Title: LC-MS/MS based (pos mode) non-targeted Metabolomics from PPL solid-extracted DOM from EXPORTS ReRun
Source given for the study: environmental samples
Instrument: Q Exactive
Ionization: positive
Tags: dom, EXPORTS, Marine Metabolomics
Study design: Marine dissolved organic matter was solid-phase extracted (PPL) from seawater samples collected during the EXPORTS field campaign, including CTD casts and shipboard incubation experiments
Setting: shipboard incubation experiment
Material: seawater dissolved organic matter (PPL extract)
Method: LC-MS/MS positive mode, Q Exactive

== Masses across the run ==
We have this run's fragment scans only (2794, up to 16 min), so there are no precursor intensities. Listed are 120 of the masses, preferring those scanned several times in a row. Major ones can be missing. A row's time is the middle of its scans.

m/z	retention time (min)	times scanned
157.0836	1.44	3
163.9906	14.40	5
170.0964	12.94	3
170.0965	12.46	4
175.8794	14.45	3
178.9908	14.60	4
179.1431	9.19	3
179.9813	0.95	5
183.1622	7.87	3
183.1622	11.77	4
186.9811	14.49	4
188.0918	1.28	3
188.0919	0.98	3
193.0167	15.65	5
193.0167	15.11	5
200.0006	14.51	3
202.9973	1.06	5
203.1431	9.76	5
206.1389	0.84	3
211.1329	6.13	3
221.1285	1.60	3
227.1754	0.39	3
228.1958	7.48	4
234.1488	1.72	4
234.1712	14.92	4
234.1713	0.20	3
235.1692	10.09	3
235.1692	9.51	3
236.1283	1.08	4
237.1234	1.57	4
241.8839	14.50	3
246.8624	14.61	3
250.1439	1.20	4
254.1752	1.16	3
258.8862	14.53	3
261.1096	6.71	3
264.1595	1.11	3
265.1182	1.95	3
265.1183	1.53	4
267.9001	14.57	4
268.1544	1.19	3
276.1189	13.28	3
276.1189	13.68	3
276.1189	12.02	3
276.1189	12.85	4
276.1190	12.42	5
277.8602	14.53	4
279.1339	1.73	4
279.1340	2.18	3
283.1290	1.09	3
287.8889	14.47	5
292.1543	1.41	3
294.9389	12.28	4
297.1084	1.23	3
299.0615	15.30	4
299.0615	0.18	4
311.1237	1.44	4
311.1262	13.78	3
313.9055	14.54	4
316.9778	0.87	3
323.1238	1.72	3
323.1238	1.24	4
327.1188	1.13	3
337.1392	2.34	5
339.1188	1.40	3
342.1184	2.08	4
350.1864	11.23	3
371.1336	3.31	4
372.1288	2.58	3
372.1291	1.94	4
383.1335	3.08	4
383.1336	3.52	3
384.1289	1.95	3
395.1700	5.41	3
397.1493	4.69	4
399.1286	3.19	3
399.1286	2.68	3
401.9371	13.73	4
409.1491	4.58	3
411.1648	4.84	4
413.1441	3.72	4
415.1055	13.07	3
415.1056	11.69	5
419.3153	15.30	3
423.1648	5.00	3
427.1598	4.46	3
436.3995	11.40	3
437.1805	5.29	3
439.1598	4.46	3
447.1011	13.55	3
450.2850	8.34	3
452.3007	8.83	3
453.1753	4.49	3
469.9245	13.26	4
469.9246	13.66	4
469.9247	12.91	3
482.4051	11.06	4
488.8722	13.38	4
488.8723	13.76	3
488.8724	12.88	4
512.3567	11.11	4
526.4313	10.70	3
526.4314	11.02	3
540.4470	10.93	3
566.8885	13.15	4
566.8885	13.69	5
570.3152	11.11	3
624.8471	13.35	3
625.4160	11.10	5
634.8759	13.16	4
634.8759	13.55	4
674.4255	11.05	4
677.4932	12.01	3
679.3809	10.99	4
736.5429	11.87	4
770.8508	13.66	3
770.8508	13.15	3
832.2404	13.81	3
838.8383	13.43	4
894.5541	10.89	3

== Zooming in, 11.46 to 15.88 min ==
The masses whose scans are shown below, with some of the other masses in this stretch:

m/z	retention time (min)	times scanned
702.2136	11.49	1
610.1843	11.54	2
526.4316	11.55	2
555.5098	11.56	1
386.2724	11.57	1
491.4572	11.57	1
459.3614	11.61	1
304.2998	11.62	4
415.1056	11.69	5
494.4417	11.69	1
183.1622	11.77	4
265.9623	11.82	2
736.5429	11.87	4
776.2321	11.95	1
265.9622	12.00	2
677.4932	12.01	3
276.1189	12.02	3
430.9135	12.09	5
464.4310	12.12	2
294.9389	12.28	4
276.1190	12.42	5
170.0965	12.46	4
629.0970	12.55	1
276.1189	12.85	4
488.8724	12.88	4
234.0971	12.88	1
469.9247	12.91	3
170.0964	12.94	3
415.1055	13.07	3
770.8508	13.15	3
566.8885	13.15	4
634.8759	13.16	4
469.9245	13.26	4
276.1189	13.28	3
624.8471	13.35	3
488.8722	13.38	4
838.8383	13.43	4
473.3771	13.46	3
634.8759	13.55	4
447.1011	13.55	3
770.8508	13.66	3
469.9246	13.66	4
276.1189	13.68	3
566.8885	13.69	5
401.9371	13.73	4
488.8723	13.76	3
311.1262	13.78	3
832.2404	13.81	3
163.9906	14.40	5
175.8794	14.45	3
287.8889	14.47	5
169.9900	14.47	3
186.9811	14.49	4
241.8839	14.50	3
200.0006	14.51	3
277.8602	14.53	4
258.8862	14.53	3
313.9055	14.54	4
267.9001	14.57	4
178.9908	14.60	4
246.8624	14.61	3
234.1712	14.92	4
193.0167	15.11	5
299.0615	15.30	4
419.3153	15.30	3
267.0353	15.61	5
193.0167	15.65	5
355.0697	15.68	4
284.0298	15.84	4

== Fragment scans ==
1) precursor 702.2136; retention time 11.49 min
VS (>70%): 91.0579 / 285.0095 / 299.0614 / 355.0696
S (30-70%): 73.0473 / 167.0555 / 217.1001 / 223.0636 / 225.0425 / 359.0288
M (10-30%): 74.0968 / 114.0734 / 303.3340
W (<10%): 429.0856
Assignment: Reads as siloxane background ion.

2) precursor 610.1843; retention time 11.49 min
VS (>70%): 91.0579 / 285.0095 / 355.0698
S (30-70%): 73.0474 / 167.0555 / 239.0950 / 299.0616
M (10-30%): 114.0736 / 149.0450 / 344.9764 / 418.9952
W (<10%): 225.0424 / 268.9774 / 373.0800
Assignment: Reads as siloxane background ion.

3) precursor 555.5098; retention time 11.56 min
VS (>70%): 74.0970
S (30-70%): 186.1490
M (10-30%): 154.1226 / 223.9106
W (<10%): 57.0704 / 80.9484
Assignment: Formula candidates: C33H67N2O4+ 0.86. If right, neutral C33H66N2O4, [M+H]+. Assuming C33H67N2O4+: peaks explained: 186.1490 C10H20NO2+, 154.1226 C9H16NO+, 74.0970 C4H12N+, 57.0704 C4H9+. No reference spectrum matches.

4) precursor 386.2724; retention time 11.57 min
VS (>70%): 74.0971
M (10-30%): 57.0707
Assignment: By mass alone: 74.0971 C4H12N+. Formula candidates: C21H40NO3S+ 0.40. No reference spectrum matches.

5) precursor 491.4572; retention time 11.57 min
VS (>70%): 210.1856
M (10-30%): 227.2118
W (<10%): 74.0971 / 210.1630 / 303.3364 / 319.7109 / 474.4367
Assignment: Composition C31H59N2O2+; not identified further. This scan alone may not settle the call.
Peak assignments: 74.0971 C4H12N+; 210.1856 C13H24NO+; 227.2118 C13H27N2O+

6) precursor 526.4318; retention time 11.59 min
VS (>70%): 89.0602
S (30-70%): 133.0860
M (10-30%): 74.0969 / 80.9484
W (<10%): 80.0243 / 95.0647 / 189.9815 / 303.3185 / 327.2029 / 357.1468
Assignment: Best ion formula, uncertain: C27H60NO8+.
Peak assignments: 327.2029 C14H31O8+

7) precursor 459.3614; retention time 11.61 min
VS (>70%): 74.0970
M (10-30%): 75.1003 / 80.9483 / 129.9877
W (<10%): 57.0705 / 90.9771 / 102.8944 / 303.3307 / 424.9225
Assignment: By mass alone: 74.0970 C4H12N+. Formula candidates: C25H51N2O3S+ 0.09. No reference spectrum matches.

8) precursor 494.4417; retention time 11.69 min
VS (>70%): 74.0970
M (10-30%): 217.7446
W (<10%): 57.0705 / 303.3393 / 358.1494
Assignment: Best ion formula, uncertain: C27H60NO6+. Another ion of the same compound would help confirm this.
Peak assignments: 57.0705 C4H9+; 74.0970 C4H12N+

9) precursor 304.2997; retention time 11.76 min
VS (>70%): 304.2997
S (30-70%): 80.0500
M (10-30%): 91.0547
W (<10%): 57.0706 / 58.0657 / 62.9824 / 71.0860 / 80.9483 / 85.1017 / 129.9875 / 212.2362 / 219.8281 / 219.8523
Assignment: [M]+ of C21H38N: Cetylpyridinium, CCCCCCCCCCCCCCCC[n+]1ccccc1, or an isomer much like it. Likely class: Pyridines and derivatives.
Peak assignments: 57.0706 C4H9+; 58.0657 C3H8N+; 71.0860 C5H11+; 80.0500 C5H6N+; 91.0547 C7H7+; 304.2997 C21H38N+ precursor

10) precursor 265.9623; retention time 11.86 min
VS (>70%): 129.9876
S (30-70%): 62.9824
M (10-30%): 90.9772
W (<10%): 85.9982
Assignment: Reads as inorganic or metal-containing ion.

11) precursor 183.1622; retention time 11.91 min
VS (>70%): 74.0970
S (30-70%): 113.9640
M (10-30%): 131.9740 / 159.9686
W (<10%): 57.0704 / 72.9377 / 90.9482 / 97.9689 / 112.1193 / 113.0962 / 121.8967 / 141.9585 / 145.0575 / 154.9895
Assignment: By mass alone: 74.0970 C4H12N+. No confident formula. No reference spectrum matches.

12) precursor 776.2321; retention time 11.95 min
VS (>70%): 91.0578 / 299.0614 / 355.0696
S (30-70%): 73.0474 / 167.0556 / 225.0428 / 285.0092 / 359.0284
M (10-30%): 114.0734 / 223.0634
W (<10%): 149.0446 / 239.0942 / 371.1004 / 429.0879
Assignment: Reads as siloxane background ion.

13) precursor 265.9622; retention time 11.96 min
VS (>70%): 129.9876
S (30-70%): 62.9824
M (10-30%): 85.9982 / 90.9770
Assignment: Reads as inorganic or metal-containing ion.

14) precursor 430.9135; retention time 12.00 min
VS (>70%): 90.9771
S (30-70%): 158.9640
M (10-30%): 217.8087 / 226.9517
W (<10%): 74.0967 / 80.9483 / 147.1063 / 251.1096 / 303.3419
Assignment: Reads as salt cluster ion.

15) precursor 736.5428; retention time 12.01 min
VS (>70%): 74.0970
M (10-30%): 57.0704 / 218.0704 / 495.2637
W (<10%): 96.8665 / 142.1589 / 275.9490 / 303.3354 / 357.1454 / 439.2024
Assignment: By mass alone: 74.0970 C4H12N+, 57.0704 C4H9+. No confident formula. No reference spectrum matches.

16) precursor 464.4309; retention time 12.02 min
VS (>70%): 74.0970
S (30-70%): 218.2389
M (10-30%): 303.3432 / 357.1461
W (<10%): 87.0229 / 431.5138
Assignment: Composition C26H58NO5+; not identified further. This scan alone may not settle the call.

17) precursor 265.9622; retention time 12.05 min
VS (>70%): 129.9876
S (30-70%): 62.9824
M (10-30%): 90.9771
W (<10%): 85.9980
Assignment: Reads as inorganic or metal-containing ion.

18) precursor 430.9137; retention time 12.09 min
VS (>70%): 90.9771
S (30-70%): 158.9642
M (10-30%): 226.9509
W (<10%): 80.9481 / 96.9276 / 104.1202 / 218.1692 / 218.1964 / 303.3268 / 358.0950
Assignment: Reads as salt cluster ion.

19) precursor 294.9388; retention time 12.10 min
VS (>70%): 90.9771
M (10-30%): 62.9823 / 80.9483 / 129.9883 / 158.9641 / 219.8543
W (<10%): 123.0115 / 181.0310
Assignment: Reads as salt cluster ion.

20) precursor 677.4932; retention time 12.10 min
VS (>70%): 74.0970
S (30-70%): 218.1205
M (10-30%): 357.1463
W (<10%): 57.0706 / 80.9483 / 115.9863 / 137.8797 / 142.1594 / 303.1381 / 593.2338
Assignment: By mass alone: 142.1594 C9H20N+, 74.0970 C4H12N+. No confident formula. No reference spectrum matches.

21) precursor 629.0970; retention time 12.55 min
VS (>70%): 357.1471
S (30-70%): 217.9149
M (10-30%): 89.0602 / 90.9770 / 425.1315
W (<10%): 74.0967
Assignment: By mass alone: 89.0602 C4H9O2+, 74.0967 C4H12N+. No confident formula. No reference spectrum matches.

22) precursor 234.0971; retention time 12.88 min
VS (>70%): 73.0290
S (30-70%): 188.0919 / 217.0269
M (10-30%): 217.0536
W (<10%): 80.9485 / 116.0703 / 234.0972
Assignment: Composition C9H16NO6+; not identified further.
Ranked candidates for C9H15NO6 [M+H]+: 2-[bis(2-formyloxyethyl)amino]ethyl formate, O=COCCN(CCOC=O)CCOC=O 0.42; 3-[bis(2-formyloxyethyl)amino]propanoic acid, O=COCCN(CCOC=O)CCC(=O)O 0.05; 3-[bis(2-carboxyethyl)amino]propanoic acid, O=C(O)CCN(CCC(=O)O)CCC(=O)O 0.04; other 0.49
Peak assignments: 73.0290 C3H5O2+; 116.0703 C5H10NO2+; 188.0919 C8H14NO4+; 234.0972 C9H16NO6+ precursor

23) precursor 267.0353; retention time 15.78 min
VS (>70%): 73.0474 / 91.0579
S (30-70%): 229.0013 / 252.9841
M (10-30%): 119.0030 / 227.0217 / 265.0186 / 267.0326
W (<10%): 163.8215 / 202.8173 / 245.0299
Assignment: Probably not a sample metabolite as such: iron adduct ion, FeC8H19O4S+. This scan alone may not settle the call.

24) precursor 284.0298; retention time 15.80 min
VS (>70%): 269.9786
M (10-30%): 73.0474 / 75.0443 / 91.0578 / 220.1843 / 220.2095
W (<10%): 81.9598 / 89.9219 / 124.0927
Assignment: Reads as inorganic or metal-containing ion. This scan alone may not settle the call.

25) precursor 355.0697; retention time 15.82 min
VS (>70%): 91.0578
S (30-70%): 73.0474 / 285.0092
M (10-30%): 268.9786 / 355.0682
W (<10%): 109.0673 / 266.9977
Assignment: Reads as siloxane background ion.

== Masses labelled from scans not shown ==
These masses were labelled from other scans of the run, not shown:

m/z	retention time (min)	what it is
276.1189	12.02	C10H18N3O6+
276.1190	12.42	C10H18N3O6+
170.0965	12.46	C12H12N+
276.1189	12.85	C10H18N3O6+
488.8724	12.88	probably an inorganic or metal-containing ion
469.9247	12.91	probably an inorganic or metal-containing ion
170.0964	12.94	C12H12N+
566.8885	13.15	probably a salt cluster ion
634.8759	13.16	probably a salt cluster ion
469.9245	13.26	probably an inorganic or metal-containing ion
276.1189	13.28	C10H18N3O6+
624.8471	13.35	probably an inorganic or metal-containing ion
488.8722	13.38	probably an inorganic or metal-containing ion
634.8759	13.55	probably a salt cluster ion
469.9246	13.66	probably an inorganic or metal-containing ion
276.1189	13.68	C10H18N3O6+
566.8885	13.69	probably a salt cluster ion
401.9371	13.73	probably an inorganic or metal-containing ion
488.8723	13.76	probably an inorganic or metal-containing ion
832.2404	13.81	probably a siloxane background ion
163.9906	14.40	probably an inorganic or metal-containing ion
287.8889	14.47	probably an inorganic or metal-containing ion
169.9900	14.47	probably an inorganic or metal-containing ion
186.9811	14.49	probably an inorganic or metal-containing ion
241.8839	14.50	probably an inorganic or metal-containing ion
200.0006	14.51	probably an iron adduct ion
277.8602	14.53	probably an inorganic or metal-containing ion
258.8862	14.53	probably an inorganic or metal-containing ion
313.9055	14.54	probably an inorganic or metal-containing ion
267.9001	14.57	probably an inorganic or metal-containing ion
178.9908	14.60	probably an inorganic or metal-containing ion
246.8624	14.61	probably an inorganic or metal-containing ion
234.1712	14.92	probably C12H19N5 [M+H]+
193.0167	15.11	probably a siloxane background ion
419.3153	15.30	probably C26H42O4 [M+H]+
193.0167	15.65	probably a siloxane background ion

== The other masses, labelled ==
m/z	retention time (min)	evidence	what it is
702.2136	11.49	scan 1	probably a siloxane background ion
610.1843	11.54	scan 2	probably a siloxane background ion
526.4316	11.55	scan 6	tentatively C27H60NO8+, in a PEG-type series, so probably a contaminant
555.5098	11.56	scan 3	unknown
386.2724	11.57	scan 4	unknown
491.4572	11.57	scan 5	probably C31H59N2O2+
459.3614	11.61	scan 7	unknown
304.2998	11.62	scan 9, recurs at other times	Cetylpyridinium or an isomer, C21H38N [M]+, usually a lab contaminant (perhaps background, or a peak's tail)
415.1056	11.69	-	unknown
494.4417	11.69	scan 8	tentatively C27H60NO6+
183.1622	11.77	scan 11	unknown
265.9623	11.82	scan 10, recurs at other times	probably an inorganic or metal-containing ion (perhaps background, or a peak's tail)
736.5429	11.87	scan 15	unknown
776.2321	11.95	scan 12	probably a siloxane background ion
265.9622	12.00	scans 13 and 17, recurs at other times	probably an inorganic or metal-containing ion (perhaps background, or a peak's tail)
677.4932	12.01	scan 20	unknown
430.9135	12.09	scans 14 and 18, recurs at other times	probably a salt cluster ion (perhaps background, or a peak's tail)
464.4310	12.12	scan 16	probably C26H58NO5+
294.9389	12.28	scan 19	probably a salt cluster ion
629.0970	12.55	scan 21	unknown
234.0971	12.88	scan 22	C9H16NO6+
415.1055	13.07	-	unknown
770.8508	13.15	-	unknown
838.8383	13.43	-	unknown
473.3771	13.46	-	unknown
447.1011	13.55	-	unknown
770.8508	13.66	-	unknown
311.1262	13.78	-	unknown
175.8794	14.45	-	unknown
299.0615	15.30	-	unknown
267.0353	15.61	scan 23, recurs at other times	probably an iron adduct ion (perhaps background, or a peak's tail)
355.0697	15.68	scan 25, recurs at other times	probably a siloxane background ion (perhaps background, or a peak's tail)
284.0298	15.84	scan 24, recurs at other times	probably an inorganic or metal-containing ion (perhaps background, or a peak's tail)